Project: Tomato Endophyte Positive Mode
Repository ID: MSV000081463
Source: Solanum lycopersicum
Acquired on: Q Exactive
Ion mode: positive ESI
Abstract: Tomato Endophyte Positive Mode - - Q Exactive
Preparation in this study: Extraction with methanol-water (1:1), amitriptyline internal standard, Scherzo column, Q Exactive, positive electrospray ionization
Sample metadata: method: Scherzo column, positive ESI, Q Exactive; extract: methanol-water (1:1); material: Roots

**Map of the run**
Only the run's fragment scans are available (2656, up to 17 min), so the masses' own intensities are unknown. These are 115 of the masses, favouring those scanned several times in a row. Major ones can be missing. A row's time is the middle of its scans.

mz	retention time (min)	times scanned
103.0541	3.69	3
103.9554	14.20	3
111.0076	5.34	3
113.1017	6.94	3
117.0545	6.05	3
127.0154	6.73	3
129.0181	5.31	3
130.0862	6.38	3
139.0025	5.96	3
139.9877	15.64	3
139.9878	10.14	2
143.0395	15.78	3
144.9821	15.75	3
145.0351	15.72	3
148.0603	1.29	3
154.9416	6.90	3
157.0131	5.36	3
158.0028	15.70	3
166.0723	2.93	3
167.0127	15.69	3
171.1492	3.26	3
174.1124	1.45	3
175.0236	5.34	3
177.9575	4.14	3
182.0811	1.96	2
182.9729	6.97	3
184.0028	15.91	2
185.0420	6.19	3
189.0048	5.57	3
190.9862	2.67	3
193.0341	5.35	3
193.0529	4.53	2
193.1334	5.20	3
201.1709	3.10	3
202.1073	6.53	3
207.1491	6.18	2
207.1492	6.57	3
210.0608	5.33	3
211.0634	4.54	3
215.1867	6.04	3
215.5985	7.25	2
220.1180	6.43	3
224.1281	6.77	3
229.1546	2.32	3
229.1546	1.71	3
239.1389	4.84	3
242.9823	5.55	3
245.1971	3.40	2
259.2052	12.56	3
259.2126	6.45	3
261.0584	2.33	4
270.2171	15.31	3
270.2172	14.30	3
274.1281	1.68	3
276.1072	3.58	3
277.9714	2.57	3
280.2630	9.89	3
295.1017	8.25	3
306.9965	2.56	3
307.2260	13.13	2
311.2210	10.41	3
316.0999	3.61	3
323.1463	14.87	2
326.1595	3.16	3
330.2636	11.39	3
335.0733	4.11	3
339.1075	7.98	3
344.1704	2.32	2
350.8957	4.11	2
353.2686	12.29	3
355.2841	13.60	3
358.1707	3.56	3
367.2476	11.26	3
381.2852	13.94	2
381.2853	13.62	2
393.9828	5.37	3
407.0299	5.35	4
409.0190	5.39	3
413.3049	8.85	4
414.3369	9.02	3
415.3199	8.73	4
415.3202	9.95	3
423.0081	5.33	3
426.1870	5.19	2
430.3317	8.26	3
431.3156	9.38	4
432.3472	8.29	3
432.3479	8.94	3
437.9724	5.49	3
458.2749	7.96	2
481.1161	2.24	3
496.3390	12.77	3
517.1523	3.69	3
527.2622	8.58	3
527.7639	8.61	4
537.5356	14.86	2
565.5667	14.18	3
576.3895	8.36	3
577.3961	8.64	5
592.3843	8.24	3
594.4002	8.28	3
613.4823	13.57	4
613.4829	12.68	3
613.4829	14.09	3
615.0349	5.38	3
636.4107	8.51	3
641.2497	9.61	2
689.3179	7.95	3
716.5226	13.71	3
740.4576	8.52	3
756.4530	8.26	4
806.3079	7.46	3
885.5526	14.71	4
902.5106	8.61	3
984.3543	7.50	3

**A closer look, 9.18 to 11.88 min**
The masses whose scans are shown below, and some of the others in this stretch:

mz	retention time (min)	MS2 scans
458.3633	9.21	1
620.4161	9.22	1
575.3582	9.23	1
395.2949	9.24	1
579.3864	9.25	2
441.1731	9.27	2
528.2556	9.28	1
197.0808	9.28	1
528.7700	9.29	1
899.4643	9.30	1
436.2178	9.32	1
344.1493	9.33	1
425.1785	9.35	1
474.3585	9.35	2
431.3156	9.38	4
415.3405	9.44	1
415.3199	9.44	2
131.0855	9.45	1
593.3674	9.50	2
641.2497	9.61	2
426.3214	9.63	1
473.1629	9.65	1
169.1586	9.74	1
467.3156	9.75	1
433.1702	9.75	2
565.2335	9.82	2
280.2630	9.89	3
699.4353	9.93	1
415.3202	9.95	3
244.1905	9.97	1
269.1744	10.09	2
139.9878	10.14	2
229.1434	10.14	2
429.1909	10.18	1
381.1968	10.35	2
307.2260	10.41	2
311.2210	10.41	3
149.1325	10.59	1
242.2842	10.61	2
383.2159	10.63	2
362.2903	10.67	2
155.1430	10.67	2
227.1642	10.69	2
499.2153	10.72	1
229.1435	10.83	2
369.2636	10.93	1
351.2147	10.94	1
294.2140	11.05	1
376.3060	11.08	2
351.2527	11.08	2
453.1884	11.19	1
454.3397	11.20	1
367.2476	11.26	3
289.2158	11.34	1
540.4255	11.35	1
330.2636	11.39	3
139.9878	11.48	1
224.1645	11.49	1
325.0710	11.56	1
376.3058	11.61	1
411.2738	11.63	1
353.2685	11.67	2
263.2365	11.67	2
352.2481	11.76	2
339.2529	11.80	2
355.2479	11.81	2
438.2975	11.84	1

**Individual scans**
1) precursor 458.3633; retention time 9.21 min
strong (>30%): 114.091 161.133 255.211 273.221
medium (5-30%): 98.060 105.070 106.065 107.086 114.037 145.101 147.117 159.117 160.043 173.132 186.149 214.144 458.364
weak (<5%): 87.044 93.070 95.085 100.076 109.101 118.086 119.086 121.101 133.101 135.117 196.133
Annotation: C29H48NO3+; most likely C29H47NO3 as [M+H]+. No structure assigned.
Structure candidates for C29H47NO3 [M+H]+, most likely first: 0.52 CC(=O)N1CC(C)CCC12OC1CC3C4CCC5CC(O)CCC5(C)C4CCC3(C)C1C2C; 0.07 CC(=O)NCC(C)CCC1=C(C)C2C(CC3C4CCC5CC(O)CCC5(C)C4CCC32C)O1; 0.06 CC(=O)OC1CCC2(C)C(CCC3C2CCC2(C)C3CC3OC4(CCC(C)CN4)C(C)C32)C1; 0.35 something else

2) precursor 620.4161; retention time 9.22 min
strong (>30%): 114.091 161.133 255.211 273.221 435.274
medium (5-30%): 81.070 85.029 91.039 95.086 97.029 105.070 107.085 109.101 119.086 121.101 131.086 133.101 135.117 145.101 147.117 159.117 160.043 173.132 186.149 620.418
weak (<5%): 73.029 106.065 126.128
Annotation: C35H58NO8+; most likely C35H57NO8 as [M+H]+. No structure assigned.
Structure candidates for C35H57NO8 [M+H]+, most likely first: 0.18 CC(=O)N1CC(C)CCC12OC1CC3C4CCC5CC(OC6OC(CO)C(O)C(O)C6O)CCC5(C)C4CCC3(C)C1C2C (in silico); 0.82 something else

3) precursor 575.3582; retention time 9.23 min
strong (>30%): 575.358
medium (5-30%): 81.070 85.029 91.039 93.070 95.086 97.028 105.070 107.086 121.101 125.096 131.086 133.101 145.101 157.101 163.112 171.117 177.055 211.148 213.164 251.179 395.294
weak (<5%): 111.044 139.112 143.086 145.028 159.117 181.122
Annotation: The ion is C33H51O8+.
Structure candidates, most likely first: 0.07 floribundasaponin A, CC1CCC2(OC1)OC1CC3C4CC=C5CC(OC6OC(CO)C(O)C(O)C6O)CCC5(C)C4CCC3(C)C1(O)C2C as [M+H-H2O]+; 0.03 CC1=C(CCC(C)COC2OC(CO)C(O)C(O)C2O)OC2CC3C4CCC5=CC(=O)CCC5(C)C4CCC3(C)C12 as [M+H]+; 0.03 CC1CCC2(OC1)OC1C=C3C4CC=C5CC(OC6OC(CO)C(O)C(O)C6O)CCC5(C)C4CCC3(C)C1C2C as [M+H]+ (in silico); 0.87 something else

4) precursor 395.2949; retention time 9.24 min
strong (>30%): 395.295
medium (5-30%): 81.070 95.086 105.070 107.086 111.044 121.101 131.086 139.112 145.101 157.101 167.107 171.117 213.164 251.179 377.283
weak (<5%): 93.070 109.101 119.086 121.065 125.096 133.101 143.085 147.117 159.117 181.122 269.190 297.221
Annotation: The ion is C27H39O2+. Possibly formed in the source.

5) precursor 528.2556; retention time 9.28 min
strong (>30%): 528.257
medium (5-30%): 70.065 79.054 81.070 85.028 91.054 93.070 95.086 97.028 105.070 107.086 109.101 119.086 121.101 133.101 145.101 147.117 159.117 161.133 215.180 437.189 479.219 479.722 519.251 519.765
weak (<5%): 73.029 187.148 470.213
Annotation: By mass alone: 119.086 C9H11+, 107.086 C8H11+, 105.070 C8H9+, 85.028 C4H5O2+, 81.070 C6H9+. No formula scored well. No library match.

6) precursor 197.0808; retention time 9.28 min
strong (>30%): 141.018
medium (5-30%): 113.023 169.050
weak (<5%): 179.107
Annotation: C10H13O4+; most likely C10H12O4 as [M+H]+. No structure assigned. Class: Organooxygen compounds.
Structure candidates for C10H12O4 [M+H]+, most likely first: 0.39 CCOC1=CC(=O)C(OCC)=CC1=O; 0.12 2,6-diethoxycyclohexa-2,5-diene-1,4-dione, CCOC1=CC(=O)C=C(OCC)C1=O; 0.07 2,3-diethoxycyclohexa-2,5-diene-1,4-dione, CCOC1=C(OCC)C(=O)C=CC1=O; 0.05 4,5-diethoxycyclohexa-3,5-diene-1,2-dione, CCOC1=CC(=O)C(=O)C=C1OCC; 0.37 something else

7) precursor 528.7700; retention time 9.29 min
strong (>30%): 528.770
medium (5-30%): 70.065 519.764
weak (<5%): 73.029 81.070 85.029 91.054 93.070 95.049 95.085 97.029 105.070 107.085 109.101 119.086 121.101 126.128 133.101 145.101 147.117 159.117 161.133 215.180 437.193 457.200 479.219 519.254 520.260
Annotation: By mass alone: 161.133 C12H17+, 107.085 C8H11+, 85.029 C4H5O2+, 81.070 C6H9+, 70.065 C4H8N+. Possible markers: 70.065 (proline immonium). No formula scored well. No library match.

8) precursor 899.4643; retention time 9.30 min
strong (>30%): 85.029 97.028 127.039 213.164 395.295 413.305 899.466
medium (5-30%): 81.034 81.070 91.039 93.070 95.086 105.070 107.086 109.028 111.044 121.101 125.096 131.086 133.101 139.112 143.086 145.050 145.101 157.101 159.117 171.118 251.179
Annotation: Assigned product ions: 413.305 C27H41O3+, 395.295 C27H39O2+, 213.164 C16H21+, 127.039 C6H7O3+, 97.028 C5H5O2+, 85.029 C4H5O2+. The ion is C45H71O18+. Class: Steroids and steroid derivatives.

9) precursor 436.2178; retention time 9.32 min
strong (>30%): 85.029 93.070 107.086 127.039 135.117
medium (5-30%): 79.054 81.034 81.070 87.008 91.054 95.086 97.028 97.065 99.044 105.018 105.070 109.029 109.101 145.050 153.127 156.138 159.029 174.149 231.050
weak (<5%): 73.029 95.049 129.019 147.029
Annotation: Fragments: 107.086 C8H11+, 93.070 C7H9+. C19H34NO10+; most likely C19H30O10 as [M+NH4]+. No structure assigned.
Structure candidates for C19H30O10 [M+NH4]+, most likely first: 0.11 CC(C)C1=CC(OC2OC(COC(=O)CC(=O)O)C(O)C(O)C2O)C(C)(O)CC1; 0.04 CC(C)C1=C(OC2OC(COC(=O)CC(=O)O)C(O)C(O)C2O)CC(C)(O)CC1; 0.85 something else

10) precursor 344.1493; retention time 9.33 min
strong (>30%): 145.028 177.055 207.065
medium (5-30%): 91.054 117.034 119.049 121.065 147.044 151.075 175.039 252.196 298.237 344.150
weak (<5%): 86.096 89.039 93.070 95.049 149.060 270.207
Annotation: The ion is C19H22NO5+. Class: Cinnamic acids and derivatives.

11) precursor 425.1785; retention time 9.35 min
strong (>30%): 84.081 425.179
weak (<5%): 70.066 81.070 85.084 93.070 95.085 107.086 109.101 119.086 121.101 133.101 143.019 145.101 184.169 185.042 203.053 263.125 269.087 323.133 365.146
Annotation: Neutral losses: C6H10O5 to 263.125. By mass alone: 109.101 C8H13+, 95.085 C7H11+, 84.081 C5H10N+, 81.070 C6H9+, 70.066 C4H8N+. Possible markers: 84.081 (lysine or pipecolate immonium). No formula scored well. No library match.

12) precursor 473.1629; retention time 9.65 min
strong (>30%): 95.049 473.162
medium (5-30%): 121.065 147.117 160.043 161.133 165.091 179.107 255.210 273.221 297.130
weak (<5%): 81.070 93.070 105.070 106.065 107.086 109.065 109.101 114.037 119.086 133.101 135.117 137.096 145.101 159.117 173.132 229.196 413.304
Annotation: Neutral losses: C6H8O6 to 297.130. By mass alone: 161.133 C12H17+, 147.117 C11H15+, 121.065 C8H9O+, 109.101 C8H13+, 95.049 C6H7O+. No formula scored well. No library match.

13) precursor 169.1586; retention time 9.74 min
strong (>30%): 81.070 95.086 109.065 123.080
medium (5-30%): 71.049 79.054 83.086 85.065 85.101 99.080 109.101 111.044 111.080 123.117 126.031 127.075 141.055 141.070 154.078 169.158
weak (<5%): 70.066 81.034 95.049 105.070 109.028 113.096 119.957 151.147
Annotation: Neutral losses: C2H6O to 123.117. Ion formula probably C11H21O+. This spectrum alone may not be enough to confirm it.

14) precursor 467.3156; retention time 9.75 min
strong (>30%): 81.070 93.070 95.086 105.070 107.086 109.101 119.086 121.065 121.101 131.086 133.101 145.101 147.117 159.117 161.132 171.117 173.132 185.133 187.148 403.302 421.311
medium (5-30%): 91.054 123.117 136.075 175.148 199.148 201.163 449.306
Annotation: Neutral losses: H2O to 449.306, CH2O2 to 421.311. By mass alone: 159.117 C12H15+, 121.065 C8H9O+, 119.086 C9H11+, 105.070 C8H9+, 95.086 C7H11+. No formula scored well. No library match.

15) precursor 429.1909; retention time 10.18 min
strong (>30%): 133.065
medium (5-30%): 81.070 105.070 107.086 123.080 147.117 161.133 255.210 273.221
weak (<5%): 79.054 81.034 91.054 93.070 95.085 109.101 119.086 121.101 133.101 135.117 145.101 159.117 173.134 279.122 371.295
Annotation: Ion formula probably C24H29O7+. Another ion of the same compound would help confirm this.

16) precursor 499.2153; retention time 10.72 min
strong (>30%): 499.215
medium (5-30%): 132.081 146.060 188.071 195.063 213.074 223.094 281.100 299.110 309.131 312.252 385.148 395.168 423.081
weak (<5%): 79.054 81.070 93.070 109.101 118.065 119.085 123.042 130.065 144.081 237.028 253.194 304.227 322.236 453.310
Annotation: C22H36NaO11+; most likely C22H36O11 as [M+Na]+. No structure assigned. Class: Carboxylic acids and derivatives. A better scan would help confirm this.
Structure candidates for C22H36O11 [M+Na]+, most likely first: 0.18 CCOC(=O)CC(C)OC(=O)CC(C)OC(=O)CC(C)OC(=O)CC(C)OC(=O)CC(C)O (in silico); 0.82 something else

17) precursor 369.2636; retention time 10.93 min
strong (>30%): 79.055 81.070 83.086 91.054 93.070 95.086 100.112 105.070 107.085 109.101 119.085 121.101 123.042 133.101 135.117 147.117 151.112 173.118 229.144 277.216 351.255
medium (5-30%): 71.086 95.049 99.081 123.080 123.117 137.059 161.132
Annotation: Peaks explained: 277.216 C18H29O2+, 109.101 C8H13+, 81.070 C6H9+. Ion formula probably C21H37O5+.

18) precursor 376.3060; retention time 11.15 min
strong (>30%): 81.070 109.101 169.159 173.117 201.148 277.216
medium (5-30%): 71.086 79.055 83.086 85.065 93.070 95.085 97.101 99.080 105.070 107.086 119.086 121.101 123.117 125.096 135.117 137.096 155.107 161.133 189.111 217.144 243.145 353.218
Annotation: Assigned ions: 173.117 C9H17O3+, 109.101 C8H13+. C20H42NO5+; most likely C20H38O5 as [M+NH4]+. No structure assigned.

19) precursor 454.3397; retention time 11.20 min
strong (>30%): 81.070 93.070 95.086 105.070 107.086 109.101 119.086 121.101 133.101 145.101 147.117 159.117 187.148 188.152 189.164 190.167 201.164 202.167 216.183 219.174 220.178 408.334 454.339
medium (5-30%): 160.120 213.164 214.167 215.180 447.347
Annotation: Neutral losses: CH2O2 to 408.334. C30H45O3+; most likely C30H46O4 as [M+H-H2O]+. No structure assigned. Class: Prenol lipids. The selected precursor is its M+1 isotope peak.

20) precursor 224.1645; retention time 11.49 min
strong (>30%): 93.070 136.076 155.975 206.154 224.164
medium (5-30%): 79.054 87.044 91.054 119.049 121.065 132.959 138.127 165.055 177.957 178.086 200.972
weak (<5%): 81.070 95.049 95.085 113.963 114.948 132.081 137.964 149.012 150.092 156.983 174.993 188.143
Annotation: Neutral losses: H2O to 206.154. C13H22NO2+; most likely C13H21NO2 as [M+H]+. No structure assigned.
Structure candidates for C13H21NO2 [M+H]+, most likely first: 0.11 4-[1-hydroxy-2-(pentylamino)ethyl]phenol, CCCCCNCC(O)c1ccc(O)cc1 (in silico); 0.04 4-[1-hydroxy-2-(pentan-2-ylamino)ethyl]phenol, CCCC(C)NCC(O)c1ccc(O)cc1; 0.03 3-[(1R)-1-hydroxy-2-[[(2R)-pentan-2-yl]amino]ethyl]phenol, CCCC(C)NCC(O)c1cccc(O)c1; 0.82 something else

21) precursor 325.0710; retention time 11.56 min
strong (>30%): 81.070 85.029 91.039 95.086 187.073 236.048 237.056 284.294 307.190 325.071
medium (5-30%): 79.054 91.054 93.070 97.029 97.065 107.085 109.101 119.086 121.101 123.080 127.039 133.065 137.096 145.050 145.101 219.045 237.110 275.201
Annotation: By mass alone: 97.029 C5H5O2+, 95.086 C7H11+, 91.039 C3H7O3+, 85.029 C4H5O2+, 81.070 C6H9+. Tentative formulas, best first: C18H13O6+, score 0.76. Top candidate: [M+H]+ of C18H12O6. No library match.

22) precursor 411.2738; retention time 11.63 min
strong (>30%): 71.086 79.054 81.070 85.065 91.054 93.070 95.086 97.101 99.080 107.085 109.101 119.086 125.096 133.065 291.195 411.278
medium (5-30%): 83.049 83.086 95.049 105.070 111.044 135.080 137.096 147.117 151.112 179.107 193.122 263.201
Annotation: Tentative formulas, best first: C23H39O6+, score 0.89. Under C23H39O6+: assigned product ions: 291.195 C18H27O3+, 109.101 C8H13+, 99.080 C6H11O+, 71.086 C5H11+. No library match. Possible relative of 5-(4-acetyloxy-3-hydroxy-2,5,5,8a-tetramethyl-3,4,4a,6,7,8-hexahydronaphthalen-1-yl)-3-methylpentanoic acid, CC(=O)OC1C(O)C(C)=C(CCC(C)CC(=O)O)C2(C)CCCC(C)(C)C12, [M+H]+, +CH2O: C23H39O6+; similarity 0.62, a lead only.

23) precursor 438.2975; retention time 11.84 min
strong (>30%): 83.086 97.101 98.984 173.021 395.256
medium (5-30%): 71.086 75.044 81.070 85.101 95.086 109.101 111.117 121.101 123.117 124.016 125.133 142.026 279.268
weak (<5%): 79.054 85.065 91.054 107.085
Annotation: Tentatively the lipid LPE O-16:1 (C21H44NO6P, [M+H]+).

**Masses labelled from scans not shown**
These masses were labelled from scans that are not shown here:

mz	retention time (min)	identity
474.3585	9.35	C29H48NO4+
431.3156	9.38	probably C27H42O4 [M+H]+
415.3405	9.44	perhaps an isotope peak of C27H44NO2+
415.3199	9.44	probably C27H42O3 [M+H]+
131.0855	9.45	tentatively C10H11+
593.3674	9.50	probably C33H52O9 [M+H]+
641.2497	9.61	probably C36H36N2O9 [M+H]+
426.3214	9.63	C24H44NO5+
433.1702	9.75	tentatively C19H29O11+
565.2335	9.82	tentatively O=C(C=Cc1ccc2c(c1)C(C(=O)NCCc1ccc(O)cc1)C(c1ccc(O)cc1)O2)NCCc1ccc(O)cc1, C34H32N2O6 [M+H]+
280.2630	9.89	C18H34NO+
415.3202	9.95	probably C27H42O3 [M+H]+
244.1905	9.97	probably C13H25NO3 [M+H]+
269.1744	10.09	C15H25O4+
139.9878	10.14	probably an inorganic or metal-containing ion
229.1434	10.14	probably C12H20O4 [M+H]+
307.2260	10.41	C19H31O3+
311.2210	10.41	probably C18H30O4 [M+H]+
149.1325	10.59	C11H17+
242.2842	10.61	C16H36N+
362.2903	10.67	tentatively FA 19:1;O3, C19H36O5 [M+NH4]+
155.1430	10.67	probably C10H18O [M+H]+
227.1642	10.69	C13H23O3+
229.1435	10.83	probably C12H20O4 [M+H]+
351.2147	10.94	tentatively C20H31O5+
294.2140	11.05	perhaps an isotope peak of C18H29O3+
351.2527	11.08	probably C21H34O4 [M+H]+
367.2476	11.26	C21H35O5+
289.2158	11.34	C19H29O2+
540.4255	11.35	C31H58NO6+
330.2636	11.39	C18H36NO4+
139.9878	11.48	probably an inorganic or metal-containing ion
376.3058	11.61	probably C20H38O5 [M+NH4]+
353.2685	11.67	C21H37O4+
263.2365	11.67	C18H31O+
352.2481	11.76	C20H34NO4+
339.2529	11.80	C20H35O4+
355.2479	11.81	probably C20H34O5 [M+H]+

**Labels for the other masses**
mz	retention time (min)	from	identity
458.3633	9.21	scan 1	probably C29H47NO3 [M+H]+
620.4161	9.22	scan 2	probably C35H57NO8 [M+H]+
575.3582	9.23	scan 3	C33H51O8+
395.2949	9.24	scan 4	C27H39O2+
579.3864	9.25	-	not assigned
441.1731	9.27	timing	probably [M+Na]+ of the molecule that gives 436.2178 (C19H30O10)
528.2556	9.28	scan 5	not assigned
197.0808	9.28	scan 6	probably C10H12O4 [M+H]+
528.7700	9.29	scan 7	not assigned
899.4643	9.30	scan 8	C45H71O18+
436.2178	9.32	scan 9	probably C19H30O10 [M+NH4]+
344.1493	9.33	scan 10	C19H22NO5+
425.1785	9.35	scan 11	not assigned
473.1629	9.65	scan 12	not assigned
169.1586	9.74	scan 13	tentatively C11H21O+
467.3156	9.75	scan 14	not assigned
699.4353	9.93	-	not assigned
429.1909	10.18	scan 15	tentatively C24H29O7+
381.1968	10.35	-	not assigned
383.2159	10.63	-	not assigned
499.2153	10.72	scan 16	probably C22H36O11 [M+Na]+
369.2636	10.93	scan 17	tentatively C21H37O5+
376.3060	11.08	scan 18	probably C20H38O5 [M+NH4]+
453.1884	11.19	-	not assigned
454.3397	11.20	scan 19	perhaps an isotope peak of C30H45O3+
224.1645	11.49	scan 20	probably C13H21NO2 [M+H]+
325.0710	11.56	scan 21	not assigned
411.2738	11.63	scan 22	not assigned
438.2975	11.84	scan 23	tentatively LPE O-16:1, C21H44NO6P [M+H]+

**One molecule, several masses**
- At 9.32 min, 2 masses probably come from one molecule, C19H30O10: 436.2178 [M+NH4]+ and 441.1731 [M+Na]+.